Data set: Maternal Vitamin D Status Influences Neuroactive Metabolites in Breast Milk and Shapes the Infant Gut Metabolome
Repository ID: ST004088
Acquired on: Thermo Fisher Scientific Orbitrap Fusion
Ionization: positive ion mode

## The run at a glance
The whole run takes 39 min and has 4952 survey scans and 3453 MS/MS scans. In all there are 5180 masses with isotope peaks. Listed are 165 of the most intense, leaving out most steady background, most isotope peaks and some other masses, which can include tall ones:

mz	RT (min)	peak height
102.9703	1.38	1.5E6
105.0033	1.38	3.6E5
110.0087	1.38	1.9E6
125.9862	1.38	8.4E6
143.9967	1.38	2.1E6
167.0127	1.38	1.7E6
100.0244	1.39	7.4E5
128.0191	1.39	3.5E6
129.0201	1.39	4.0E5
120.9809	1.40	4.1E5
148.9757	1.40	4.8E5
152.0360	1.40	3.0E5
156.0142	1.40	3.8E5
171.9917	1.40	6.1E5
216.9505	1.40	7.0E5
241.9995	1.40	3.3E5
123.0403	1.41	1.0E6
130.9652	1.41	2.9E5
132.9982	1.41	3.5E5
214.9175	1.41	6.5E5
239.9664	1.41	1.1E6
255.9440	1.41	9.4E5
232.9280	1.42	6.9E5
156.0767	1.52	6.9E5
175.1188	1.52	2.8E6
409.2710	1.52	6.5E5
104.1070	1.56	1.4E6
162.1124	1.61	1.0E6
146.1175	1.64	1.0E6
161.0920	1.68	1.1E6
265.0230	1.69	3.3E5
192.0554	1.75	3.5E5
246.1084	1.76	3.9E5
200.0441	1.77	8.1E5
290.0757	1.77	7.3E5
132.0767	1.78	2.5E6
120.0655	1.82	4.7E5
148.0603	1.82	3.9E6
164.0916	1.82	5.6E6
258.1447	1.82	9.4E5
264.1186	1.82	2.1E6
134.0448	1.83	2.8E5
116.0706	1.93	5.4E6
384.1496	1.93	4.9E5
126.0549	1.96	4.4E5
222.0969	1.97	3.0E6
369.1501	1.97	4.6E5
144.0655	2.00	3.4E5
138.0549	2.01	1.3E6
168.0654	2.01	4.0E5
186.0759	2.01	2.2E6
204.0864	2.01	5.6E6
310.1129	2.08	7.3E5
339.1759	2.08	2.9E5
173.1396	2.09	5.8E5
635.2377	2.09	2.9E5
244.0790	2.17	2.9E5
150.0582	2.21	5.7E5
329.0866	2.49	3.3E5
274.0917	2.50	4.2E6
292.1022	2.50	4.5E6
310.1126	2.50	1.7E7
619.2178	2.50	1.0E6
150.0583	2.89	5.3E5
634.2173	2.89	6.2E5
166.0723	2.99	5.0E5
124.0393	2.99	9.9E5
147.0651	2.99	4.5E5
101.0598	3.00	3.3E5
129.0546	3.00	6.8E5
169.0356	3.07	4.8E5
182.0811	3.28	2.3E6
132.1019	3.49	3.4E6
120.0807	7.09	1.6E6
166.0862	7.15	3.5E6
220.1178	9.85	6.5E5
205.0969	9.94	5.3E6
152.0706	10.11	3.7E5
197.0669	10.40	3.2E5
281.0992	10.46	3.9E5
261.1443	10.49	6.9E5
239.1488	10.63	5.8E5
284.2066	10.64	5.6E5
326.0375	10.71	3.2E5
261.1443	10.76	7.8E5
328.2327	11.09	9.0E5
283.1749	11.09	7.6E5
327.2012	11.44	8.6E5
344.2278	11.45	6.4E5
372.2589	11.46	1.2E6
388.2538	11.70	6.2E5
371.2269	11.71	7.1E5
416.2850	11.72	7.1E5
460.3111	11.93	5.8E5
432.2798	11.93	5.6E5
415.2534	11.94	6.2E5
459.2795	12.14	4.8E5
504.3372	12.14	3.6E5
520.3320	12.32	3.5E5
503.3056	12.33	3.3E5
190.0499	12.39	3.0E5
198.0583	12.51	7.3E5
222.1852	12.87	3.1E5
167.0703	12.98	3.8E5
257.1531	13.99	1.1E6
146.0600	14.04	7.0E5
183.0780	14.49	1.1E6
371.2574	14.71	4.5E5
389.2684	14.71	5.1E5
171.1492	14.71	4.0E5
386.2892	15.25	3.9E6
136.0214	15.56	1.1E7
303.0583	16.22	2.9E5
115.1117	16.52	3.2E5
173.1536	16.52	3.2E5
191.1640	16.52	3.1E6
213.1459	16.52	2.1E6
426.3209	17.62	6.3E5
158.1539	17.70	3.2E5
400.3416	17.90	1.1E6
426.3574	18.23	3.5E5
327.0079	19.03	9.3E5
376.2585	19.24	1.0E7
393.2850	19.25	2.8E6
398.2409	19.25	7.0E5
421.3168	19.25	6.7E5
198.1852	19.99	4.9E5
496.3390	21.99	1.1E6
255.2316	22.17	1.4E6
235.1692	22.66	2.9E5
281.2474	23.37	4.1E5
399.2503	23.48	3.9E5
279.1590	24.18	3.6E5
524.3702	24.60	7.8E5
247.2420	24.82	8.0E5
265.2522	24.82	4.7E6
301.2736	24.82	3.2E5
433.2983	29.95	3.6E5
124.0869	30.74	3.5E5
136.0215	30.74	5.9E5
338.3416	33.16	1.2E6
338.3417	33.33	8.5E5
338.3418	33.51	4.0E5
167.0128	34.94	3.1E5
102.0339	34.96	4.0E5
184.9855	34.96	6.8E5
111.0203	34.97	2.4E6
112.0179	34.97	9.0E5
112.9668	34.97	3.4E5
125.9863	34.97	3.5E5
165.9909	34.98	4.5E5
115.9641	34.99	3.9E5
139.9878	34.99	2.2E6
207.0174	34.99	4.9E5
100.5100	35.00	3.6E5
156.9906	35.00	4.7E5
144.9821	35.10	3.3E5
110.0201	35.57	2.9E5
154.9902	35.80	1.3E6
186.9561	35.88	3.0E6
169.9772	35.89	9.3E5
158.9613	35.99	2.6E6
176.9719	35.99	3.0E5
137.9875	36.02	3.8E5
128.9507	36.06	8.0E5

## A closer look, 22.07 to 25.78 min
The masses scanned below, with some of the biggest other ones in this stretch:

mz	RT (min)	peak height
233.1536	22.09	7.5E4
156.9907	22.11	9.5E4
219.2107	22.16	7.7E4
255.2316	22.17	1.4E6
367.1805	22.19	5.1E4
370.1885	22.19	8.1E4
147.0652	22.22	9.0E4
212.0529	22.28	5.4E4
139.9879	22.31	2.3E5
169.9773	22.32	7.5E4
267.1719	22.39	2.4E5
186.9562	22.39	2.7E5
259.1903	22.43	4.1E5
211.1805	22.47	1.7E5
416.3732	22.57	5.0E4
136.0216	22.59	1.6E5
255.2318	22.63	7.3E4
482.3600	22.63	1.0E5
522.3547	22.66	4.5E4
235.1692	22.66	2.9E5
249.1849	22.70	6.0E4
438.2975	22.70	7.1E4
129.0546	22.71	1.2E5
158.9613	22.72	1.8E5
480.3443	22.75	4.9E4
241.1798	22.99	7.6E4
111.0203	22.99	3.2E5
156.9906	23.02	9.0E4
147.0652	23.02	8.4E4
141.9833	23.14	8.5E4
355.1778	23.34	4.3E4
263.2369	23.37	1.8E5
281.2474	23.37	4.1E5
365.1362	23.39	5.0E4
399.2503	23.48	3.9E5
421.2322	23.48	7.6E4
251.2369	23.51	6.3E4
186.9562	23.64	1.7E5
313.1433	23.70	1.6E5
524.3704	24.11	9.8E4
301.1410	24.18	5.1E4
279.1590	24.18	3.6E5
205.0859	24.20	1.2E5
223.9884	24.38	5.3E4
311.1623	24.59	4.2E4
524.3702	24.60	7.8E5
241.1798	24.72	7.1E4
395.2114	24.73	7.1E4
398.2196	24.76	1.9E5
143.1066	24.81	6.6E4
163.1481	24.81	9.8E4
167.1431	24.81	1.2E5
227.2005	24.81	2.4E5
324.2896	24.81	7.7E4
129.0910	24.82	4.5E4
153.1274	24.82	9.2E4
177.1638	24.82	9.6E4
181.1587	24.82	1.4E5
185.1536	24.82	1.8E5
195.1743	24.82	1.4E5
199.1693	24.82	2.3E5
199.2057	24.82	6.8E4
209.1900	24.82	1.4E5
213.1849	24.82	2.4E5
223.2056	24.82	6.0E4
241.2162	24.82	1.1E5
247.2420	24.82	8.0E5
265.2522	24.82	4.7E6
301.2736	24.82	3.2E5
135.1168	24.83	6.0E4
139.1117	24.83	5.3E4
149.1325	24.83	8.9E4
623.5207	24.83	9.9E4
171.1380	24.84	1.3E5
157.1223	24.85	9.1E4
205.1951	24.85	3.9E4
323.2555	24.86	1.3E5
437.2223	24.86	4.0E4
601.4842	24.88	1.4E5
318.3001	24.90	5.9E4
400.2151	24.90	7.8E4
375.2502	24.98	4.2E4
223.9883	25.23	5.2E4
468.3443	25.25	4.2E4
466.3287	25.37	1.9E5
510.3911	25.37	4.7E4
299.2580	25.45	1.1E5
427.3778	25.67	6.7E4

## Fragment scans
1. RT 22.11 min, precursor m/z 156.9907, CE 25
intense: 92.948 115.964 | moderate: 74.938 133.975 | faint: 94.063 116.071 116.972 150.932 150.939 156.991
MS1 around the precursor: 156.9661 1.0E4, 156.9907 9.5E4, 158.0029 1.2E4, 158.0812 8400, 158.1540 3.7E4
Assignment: Reads as inorganic or metal-containing ion. (p = 0.80)

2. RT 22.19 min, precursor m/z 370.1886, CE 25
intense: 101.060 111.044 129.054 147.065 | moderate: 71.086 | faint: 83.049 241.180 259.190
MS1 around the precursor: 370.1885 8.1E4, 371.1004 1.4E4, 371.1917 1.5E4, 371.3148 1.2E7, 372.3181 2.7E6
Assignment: Ranked ion formulas (unconfirmed): C15H32NO7S+ 0.83. Under C15H32NO7S+: fragments: 259.190 C14H27O4+, 147.065 C6H11O4+, 129.054 C6H9O3+, 111.044 C6H7O2+, 101.060 C5H9O2+, 71.086 C5H11+.

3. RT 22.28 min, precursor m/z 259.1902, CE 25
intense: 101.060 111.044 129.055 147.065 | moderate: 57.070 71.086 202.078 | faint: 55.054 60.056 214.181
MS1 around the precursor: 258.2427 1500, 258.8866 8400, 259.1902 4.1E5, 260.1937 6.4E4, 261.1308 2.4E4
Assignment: Likely Mono(2-ethylhexyl) adipate, CCCCC(CC)COC(=O)CCCCC(=O)O or a close isomer (C14H26O4, [M+H]+). (p = 0.82). Likely class: Fatty Acyls.
Peak formulas, by exact mass: 147.065 C6H11O4+ | 129.055 C6H9O3+ | 111.044 C6H7O2+ | 101.060 C5H9O2+ | 71.086 C5H11+ | 57.070 C4H9+ | 55.054 C4H7+
Candidates for C14H26O4 [M+H]+, with the chance of each: Mono(2-ethylhexyl) adipate, CCCCC(CC)COC(=O)CCCCC(=O)O (0.20) | Diisobutyl adipate, CC(C)COC(=O)CCCCC(=O)OCC(C)C (0.04) | not listed (0.76)

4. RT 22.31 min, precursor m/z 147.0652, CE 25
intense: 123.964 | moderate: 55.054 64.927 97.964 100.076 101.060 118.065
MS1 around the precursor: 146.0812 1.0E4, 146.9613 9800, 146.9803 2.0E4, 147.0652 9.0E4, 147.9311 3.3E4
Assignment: The ion is C6H11O4+. Much of the strong signal is not assigned to this ion.

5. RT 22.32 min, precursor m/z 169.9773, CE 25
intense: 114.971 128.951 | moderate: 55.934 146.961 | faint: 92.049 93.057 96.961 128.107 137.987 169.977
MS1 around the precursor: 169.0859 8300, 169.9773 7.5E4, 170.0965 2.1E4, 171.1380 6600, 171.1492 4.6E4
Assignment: Reads as inorganic or metal-containing ion. (p = 0.80)

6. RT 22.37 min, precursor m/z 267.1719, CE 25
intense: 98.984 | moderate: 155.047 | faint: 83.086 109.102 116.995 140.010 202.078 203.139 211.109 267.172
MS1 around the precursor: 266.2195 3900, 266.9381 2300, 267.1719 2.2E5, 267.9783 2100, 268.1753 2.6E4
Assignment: Tentatively Tributyl phosphate, CCCCOP(=O)(OCCCC)OCCCC (C12H27O4P, [M+H]+). (p = 0.61). Likely class: Organic phosphoric acids and derivatives.
Peak formulas, by exact mass: 267.172 precursor | 211.109 C8H20O4P+ | 155.047 C4H12O4P+ | 98.984 H4O4P+
Candidates for C12H27O4P [M+H]+, with the chance of each: Tributyl phosphate, CCCCOP(=O)(OCCCC)OCCCC (0.61) | not listed (0.39)

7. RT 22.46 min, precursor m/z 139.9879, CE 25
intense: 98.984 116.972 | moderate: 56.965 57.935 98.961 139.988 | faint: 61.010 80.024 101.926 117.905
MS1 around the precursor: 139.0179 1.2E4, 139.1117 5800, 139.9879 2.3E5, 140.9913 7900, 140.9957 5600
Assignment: Reads as inorganic or metal-containing ion. (p = 0.80)

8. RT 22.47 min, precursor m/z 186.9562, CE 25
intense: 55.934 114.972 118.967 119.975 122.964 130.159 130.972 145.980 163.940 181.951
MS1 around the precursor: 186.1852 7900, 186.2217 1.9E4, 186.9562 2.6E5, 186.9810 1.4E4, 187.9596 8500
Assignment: Reads as inorganic or metal-containing ion. (p = 0.65)

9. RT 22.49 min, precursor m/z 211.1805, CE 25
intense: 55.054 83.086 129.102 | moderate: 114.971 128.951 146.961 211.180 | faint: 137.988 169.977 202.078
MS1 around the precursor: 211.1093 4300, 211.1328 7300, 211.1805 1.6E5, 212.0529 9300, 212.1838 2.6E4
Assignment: C12H23N2O+; most likely C12H22N2O as [M+H]+. No structure assigned. (p = 0.87).
Peak formulas, by exact mass: 211.180 precursor | 129.102 C6H13N2O+ | 83.086 C6H11+ | 55.054 C4H7+
Candidates for C12H22N2O [M+H]+, with the chance of each: N,N-dicyclohexylnitrous amide, O=NN(C1CCCCC1)C1CCCCC1 (0.52) | not listed (0.48)

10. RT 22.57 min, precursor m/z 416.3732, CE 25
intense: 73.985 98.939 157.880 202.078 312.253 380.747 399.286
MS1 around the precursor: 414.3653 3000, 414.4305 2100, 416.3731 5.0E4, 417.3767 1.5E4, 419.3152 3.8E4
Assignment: Best ion formula, uncertain: C24H50NO4+. Much of the strong signal is not assigned to this ion.

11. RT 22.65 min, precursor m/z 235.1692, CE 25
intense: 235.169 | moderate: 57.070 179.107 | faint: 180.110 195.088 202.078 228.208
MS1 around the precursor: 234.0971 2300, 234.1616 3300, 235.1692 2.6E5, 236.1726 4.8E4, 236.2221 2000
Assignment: Tentatively 3,5-Ditert-butyl-4-hydroxybenzaldehyde, CC(C)(C)c1cc(C=O)cc(C(C)(C)C)c1O (C15H22O2, [M+H]+). (p = 0.68).
Peak formulas, by exact mass: 235.169 precursor | 179.107 C11H15O2+ | 57.070 C4H9+
Candidates for C15H22O2 [M+H]+, with the chance of each: 3,5-Ditert-butyl-4-hydroxybenzaldehyde, CC(C)(C)c1cc(C=O)cc(C(C)(C)C)c1O (0.68) | 3,5-Di-tert-butylsalicylaldehyde, CC(C)(C)c1cc(C=O)c(O)c(C(C)(C)C)c1 (0.19) | 3,5-Di-tert-butylbenzoic acid, CC(C)(C)c1cc(C(=O)O)cc(C(C)(C)C)c1 (0.03) | not listed (0.10)

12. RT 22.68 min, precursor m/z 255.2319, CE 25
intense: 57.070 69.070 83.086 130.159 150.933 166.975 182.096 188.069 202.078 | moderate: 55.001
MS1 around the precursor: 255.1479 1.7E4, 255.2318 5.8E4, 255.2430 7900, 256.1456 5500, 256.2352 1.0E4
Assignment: Best ion formula, uncertain: C16H31O2+. This spectrum alone may not be enough to confirm it. Much of the strong signal is not assigned to this ion.

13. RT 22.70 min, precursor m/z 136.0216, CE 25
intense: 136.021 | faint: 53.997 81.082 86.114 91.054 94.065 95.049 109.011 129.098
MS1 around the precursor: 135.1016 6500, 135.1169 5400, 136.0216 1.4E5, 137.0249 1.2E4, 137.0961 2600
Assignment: The ion is C7H6NS+.

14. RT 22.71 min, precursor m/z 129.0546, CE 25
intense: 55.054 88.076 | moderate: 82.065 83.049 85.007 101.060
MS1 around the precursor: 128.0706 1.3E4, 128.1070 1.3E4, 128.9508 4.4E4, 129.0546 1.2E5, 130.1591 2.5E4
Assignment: The ion is C6H9O3+. Possibly formed in the source.

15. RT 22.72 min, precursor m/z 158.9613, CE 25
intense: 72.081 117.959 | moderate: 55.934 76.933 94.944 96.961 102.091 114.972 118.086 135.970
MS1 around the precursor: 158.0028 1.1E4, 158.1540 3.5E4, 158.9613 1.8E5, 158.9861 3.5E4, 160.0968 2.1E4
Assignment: Reads as salt cluster ion. (p = 0.80)

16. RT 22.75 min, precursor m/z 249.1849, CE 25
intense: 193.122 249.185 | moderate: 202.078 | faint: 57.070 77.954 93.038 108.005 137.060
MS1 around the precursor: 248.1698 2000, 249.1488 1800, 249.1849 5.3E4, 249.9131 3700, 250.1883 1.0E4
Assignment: Tentatively 3',5'-Bis(tert-butyl)-4'-hydroxyacetophenone, CC(=O)c1cc(C(C)(C)C)c(O)c(C(C)(C)C)c1 (C16H24O2, [M+H]+). (p = 0.55).
Peak formulas, by exact mass: 249.185 precursor | 193.122 C12H17O2+ | 137.060 C8H9O2+ | 57.070 C4H9+
Candidates for C16H24O2 [M+H]+, with the chance of each: 3',5'-Bis(tert-butyl)-4'-hydroxyacetophenone, CC(=O)c1cc(C(C)(C)C)c(O)c(C(C)(C)C)c1 (0.55) | 1-(3,5-ditert-butyl-2-hydroxyphenyl)ethanone, CC(=O)c1cc(C(C)(C)C)cc(C(C)(C)C)c1O (0.03) | 7-tert-butyl-2,2,8-trimethyl-3,4-dihydrochromen-6-ol, Cc1c2c(cc(O)c1C(C)(C)C)CCC(C)(C)O2 (0.03) | not listed (0.39)

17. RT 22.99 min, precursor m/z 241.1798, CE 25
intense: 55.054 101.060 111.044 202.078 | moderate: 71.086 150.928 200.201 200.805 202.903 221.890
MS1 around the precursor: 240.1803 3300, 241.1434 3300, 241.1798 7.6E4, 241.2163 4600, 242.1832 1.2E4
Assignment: Best ion formula, uncertain: C14H25O3+. This scan alone may not settle the call. (p = 0.75).
Peak formulas, by exact mass: 111.044 C6H7O2+ | 101.060 C5H9O2+ | 71.086 C5H11+ | 55.054 C4H7+
Candidates for C14H26O4 [M+H-H2O]+, with the chance of each: dibutyladipate, CCCCOC(=O)CCCCC(=O)OCCCC (0.15) | not listed (0.85)

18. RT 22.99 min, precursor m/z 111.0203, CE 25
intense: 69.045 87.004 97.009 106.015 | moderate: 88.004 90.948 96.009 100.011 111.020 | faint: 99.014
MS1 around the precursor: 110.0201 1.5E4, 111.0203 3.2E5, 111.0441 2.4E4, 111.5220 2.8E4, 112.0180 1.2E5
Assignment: Unknown.

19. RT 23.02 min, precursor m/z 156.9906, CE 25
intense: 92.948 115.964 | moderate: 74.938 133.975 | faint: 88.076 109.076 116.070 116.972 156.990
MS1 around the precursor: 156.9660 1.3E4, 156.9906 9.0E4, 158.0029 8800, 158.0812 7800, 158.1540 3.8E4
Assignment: Reads as inorganic or metal-containing ion. (p = 0.80)

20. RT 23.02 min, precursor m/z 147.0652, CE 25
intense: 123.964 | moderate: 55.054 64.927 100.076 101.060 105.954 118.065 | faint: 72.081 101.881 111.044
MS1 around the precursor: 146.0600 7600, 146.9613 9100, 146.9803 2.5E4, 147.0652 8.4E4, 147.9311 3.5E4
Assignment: The ion is C6H11O4+. Possibly formed in the source. Much of the strong signal is not assigned to this ion.

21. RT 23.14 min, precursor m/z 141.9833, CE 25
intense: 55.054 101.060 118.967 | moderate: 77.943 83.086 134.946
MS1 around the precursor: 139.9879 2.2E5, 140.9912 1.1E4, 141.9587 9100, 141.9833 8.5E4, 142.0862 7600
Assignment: No annotation.

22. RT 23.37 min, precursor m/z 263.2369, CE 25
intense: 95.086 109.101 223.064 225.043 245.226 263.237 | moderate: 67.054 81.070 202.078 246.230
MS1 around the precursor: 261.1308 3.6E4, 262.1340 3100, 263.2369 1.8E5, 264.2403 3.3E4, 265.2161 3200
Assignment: The ion is C18H31O+. (p = 1.00).
Peak formulas, by exact mass: 263.237 precursor | 245.226 C18H29+ | 109.101 C8H13+ | 95.086 C7H11+ | 81.070 C6H9+ | 67.054 C5H7+

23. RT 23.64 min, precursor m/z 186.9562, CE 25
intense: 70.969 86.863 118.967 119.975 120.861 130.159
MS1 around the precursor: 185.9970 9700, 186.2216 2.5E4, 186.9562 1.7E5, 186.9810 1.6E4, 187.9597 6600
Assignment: Reads as inorganic or metal-containing ion. (p = 0.65)

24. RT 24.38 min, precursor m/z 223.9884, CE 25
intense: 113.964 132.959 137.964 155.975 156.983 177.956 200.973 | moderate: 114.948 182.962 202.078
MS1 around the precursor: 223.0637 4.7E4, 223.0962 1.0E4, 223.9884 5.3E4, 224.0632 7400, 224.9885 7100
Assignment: Reads as inorganic or metal-containing ion. (p = 0.80)

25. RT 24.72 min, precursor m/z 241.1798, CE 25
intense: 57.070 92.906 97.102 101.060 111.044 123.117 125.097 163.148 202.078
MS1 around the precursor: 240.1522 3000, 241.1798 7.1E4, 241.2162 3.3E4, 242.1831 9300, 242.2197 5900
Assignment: The ion is C14H25O3+. Another ion of the same compound would help confirm this. (p = 0.97).
Peak formulas, by exact mass: 163.148 C12H19+ | 125.097 C8H13O+ | 123.117 C9H15+ | 111.044 C6H7O2+ | 101.060 C5H9O2+ | 97.102 C7H13+ | 57.070 C4H9+

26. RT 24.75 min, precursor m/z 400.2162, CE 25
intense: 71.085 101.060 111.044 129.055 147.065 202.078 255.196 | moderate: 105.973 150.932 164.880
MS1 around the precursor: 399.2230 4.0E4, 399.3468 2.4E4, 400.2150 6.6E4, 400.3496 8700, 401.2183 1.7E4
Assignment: Ranked ion formulas (unconfirmed): C16H34NO10+ 0.14. Small ions: 147.065 C6H11O4+, 129.055 C6H9O3+, 111.044 C6H7O2+, 101.060 C5H9O2+, 71.085 C5H11+.

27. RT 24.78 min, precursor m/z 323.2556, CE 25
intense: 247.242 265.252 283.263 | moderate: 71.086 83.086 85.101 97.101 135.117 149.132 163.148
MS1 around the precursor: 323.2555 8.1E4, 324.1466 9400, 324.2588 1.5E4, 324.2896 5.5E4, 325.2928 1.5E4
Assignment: Best ion formula, uncertain: C18H36NaO3+. (p = 0.85).
Peak formulas, by exact mass: 283.263 C18H35O2+ | 265.252 C18H33O+ | 247.242 C18H31+ | 163.148 C12H19+ | 149.132 C11H17+ | 135.117 C10H15+ | 97.101 C7H13+ | 85.101 C6H13+ | 83.086 C6H11+ | 71.086 C5H11+

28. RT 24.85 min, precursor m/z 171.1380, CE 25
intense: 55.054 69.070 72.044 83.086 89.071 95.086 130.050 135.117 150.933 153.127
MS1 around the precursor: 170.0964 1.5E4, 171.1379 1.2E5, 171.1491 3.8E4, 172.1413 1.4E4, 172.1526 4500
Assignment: C10H19O2+; most likely C10H18O2 as [M+H]+. No structure assigned. (p = 0.96).
Peak formulas, by exact mass: 153.127 C10H17O+ | 135.117 C10H15+ | 95.086 C7H11+ | 83.086 C6H11+ | 69.070 C5H9+ | 55.054 C4H7+
Candidates for C10H18O2 [M+H]+, with the chance of each: 3-hexenyl butyrate, CCC=CCCOC(=O)CCC (0.24) | delta-Decalactone, CCCCCC1CCCC(=O)O1 (0.10) | Citronellic acid, CC(C)=CCCC(C)CC(=O)O (0.06) | 3Z-Hexenyl isobutyrate, CCC=CCCOC(=O)C(C)C (0.04) | not listed (0.56)

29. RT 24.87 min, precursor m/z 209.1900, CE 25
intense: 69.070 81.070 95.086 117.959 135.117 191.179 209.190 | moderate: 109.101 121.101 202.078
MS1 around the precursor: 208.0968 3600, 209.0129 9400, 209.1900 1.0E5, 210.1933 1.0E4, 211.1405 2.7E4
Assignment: The ion is C14H25O+. (p = 1.00).
Peak formulas, by exact mass: 209.190 precursor | 191.179 C14H23+ | 135.117 C10H15+ | 121.101 C9H13+ | 109.101 C8H13+ | 95.086 C7H11+ | 81.070 C6H9+ | 69.070 C5H9+

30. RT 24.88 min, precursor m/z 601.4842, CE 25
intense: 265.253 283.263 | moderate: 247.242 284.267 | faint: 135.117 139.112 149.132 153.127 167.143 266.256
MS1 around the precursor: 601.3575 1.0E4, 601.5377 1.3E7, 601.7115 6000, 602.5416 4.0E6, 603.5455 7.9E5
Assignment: Ranked ion formulas (unconfirmed): C38H65O5+ 0.25. The spectrum may be mixed.

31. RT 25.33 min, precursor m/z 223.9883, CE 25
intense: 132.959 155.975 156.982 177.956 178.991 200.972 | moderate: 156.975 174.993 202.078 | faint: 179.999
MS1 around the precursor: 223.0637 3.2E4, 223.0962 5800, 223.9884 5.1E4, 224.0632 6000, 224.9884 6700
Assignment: Reads as inorganic or metal-containing ion. (p = 0.80)

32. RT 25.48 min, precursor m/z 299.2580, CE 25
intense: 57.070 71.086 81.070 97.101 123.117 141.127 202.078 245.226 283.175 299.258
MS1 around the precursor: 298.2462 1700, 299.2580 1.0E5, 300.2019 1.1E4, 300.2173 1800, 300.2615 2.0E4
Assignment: C18H35O3+; most likely C18H34O3 as [M+H]+. No structure assigned. (p = 0.86).
Peak formulas, by exact mass: 299.258 precursor | 245.226 C18H29+ | 141.127 C9H17O+ | 123.117 C9H15+ | 97.101 C7H13+ | 81.070 C6H9+ | 71.086 C5H11+ | 57.070 C4H9+
Candidates for C18H34O3 [M+H]+, with the chance of each: FA 18:1+1O, CCCCCCCCC1OC1CCCCCCCC(=O)O (0.15) | not listed (0.85)

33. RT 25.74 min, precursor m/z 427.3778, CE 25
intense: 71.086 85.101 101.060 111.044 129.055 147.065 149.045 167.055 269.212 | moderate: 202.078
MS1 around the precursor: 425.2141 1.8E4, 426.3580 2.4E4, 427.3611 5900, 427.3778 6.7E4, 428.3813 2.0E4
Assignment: C26H51O4+; most likely C26H50O4 as [M+H]+. No structure assigned. (p = 0.98). Likely class: Fatty Acyls.
Peak formulas, by exact mass: 269.212 C16H29O3+ | 147.065 C6H11O4+ | 129.055 C6H9O3+ | 111.044 C6H7O2+ | 101.060 C5H9O2+ | 85.101 C6H13+ | 71.086 C5H11+
Candidates for C26H50O4 [M+H]+, with the chance of each: bis(8-methylnonyl) hexanedioate, CC(C)CCCCCCCOC(=O)CCCCC(=O)OCCCCCCCC(C)C (0.13) | didecyl hexanedioate, CCCCCCCCCCOC(=O)CCCCC(=O)OCCCCCCCCCC (0.05) | CC(C)CCCC(C)CCOC(=O)CCCCC(=O)OCCC(C)CCCC(C)C (in silico) (0.04) | bis(5-methyl-2-propan-2-ylhexyl) hexanedioate, CC(C)CCC(COC(=O)CCCCC(=O)OCC(CCC(C)C)C(C)C)C(C)C (0.04) | bis(2-ethyloctyl) hexanedioate, CCCCCCC(CC)COC(=O)CCCCC(=O)OCC(CC)CCCCCC (0.04) | not listed (0.70)

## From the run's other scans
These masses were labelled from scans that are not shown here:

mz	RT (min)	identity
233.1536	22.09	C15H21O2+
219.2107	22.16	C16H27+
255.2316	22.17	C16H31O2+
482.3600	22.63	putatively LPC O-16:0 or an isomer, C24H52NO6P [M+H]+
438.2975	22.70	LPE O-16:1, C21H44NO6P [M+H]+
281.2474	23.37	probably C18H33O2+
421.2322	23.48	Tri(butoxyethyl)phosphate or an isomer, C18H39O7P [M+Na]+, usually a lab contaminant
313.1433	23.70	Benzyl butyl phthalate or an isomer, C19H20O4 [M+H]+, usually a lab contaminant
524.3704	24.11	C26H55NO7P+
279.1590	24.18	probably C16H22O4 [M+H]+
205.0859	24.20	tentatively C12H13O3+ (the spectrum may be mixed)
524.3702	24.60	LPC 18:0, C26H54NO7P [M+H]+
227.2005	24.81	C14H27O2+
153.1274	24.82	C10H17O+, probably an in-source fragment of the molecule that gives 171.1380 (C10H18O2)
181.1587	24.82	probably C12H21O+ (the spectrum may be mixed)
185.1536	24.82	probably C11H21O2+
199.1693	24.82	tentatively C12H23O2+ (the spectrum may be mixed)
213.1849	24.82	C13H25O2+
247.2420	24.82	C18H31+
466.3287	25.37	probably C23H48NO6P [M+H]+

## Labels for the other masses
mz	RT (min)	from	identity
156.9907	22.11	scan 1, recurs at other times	probably an inorganic or metal-containing ion (perhaps background, or a peak's tail)
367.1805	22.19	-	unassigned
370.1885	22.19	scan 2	unassigned
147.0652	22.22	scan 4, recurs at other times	probably C6H11O4+ (the spectrum may be mixed) (perhaps background, or a peak's tail)
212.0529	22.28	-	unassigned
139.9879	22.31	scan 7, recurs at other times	probably an inorganic or metal-containing ion (perhaps background, or a peak's tail)
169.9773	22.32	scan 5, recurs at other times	probably an inorganic or metal-containing ion (perhaps background, or a peak's tail)
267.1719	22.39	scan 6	tentatively Tributyl phosphate, C12H27O4P [M+H]+, usually a lab contaminant
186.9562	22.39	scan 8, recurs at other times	probably an inorganic or metal-containing ion (perhaps background, or a peak's tail)
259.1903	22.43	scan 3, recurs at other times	likely Mono(2-ethylhexyl) adipate or an isomer, C14H26O4 [M+H]+, usually a lab contaminant (perhaps background, or a peak's tail)
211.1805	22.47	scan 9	probably C12H22N2O [M+H]+
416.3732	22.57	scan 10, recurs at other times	tentatively C24H50NO4+ (the spectrum may be mixed) (perhaps background, or a peak's tail)
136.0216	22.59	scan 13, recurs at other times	probably C7H6NS+ (perhaps background, or a peak's tail)
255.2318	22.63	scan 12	tentatively C16H31O2+ (the spectrum may be mixed)
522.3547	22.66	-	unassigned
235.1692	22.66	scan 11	tentatively 3,5-Ditert-butyl-4-hydroxybenzaldehyde, C15H22O2 [M+H]+, usually a lab contaminant
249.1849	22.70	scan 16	tentatively 3',5'-Bis(tert-butyl)-4'-hydroxyacetophenone, C16H24O2 [M+H]+, usually a lab contaminant
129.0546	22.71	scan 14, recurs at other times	probably C6H9O3+ (perhaps background, or a peak's tail)
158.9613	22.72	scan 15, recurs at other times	probably a salt cluster ion (perhaps background, or a peak's tail)
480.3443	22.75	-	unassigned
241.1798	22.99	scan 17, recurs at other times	tentatively C14H25O3+ (perhaps background, or a peak's tail)
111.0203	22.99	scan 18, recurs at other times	unassigned (perhaps background, or a peak's tail)
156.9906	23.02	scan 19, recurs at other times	probably an inorganic or metal-containing ion (perhaps background, or a peak's tail)
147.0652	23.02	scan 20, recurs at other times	probably C6H11O4+ (the spectrum may be mixed) (perhaps background, or a peak's tail)
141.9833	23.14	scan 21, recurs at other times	unassigned (perhaps background, or a peak's tail)
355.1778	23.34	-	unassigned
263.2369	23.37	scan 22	C18H31O+
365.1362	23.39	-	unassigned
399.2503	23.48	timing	probably [M+H]+ of the molecule that gives 421.2322 (Tri(butoxyethyl)phosphate or an isomer), usually a lab contaminant
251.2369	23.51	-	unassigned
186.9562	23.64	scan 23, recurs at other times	probably an inorganic or metal-containing ion (perhaps background, or a peak's tail)
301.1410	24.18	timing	probably [M+Na]+ of the molecule that gives 279.1590 (C16H22O4)
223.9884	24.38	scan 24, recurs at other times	probably an inorganic or metal-containing ion (perhaps background, or a peak's tail)
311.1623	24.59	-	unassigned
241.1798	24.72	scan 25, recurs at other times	probably C14H25O3+ (perhaps background, or a peak's tail)
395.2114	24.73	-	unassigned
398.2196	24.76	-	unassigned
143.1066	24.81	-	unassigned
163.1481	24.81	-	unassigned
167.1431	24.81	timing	probably [M+H-H2O]+ of the molecule that gives 185.1536 (C11H20O2)
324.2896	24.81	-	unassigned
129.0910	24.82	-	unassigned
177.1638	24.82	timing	probably [M+H-2H2O]+ of the molecule that gives 213.1849 (C13H24O2)
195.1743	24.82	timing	probably [M+H-H2O]+ of the molecule that gives 213.1849 (C13H24O2)
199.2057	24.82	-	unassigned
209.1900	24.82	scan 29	C14H25O+
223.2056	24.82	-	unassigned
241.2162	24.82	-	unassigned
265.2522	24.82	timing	probably [M+H-2H2O]+ of the molecule that gives 323.2555 (tentatively C18H36O3)
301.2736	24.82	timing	probably [M+H]+ of the molecule that gives 323.2555 (tentatively C18H36O3)
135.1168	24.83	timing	probably [M+H-2H2O]+ of the molecule that gives 171.1380 (C10H18O2)
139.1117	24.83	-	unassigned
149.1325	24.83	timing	probably an in-source fragment of the molecule that gives 323.2555 (tentatively C18H36O3)
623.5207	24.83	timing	probably [2M+Na]+ of the molecule that gives 323.2555 (tentatively C18H36O3)
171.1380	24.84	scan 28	probably C10H18O2 [M+H]+
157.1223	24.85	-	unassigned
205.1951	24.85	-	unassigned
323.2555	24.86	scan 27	tentatively C18H36NaO3+, which with 301.2736, 318.3001, 265.2522, 623.5207 and 149.1325 fits [M+Na]+ of C18H36O3
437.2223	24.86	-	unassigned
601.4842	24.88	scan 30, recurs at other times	unassigned (perhaps background, or a peak's tail)
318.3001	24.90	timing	probably [M+NH4]+ of the molecule that gives 323.2555 (tentatively C18H36O3)
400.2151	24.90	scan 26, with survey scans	probably an isotope peak of 398.2196
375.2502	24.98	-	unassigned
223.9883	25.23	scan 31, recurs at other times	probably an inorganic or metal-containing ion (perhaps background, or a peak's tail)
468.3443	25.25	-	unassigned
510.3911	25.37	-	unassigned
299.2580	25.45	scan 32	probably C18H34O3 [M+H]+
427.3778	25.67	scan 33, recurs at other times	probably C26H50O4 [M+H]+ (perhaps background, or a peak's tail)

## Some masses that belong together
- At 23.48 min, 2 masses probably come from one molecule, Tri(butoxyethyl)phosphate or an isomer (C18H39O7P), usually a lab contaminant: 421.2322 [M+Na]+ and 399.2503 [M+H]+.
- At 24.18 min, 2 masses probably come from one molecule, C16H22O4: 279.1590 [M+H]+ and 301.1410 [M+Na]+.
- At 24.82 min, 3 masses probably come from one molecule, C13H24O2: 213.1849 [M+H]+, 195.1743 [M+H-H2O]+ and 177.1638 [M+H-2H2O]+.
- At 24.82 min, 2 masses probably come from one molecule, C11H20O2: 185.1536 [M+H]+ and 167.1431 [M+H-H2O]+.
- At 24.84 min, 3 masses probably come from one molecule, C10H18O2: 171.1380 [M+H]+, 135.1168 [M+H-2H2O]+ and 153.1274 fragment.
- At 24.86 min, 6 masses probably come from one molecule, C18H36O3: 323.2555 [M+Na]+, 301.2736 [M+H]+, 318.3001 [M+NH4]+, 265.2522 [M+H-2H2O]+, 623.5207 [2M+Na]+ and 149.1325 fragment.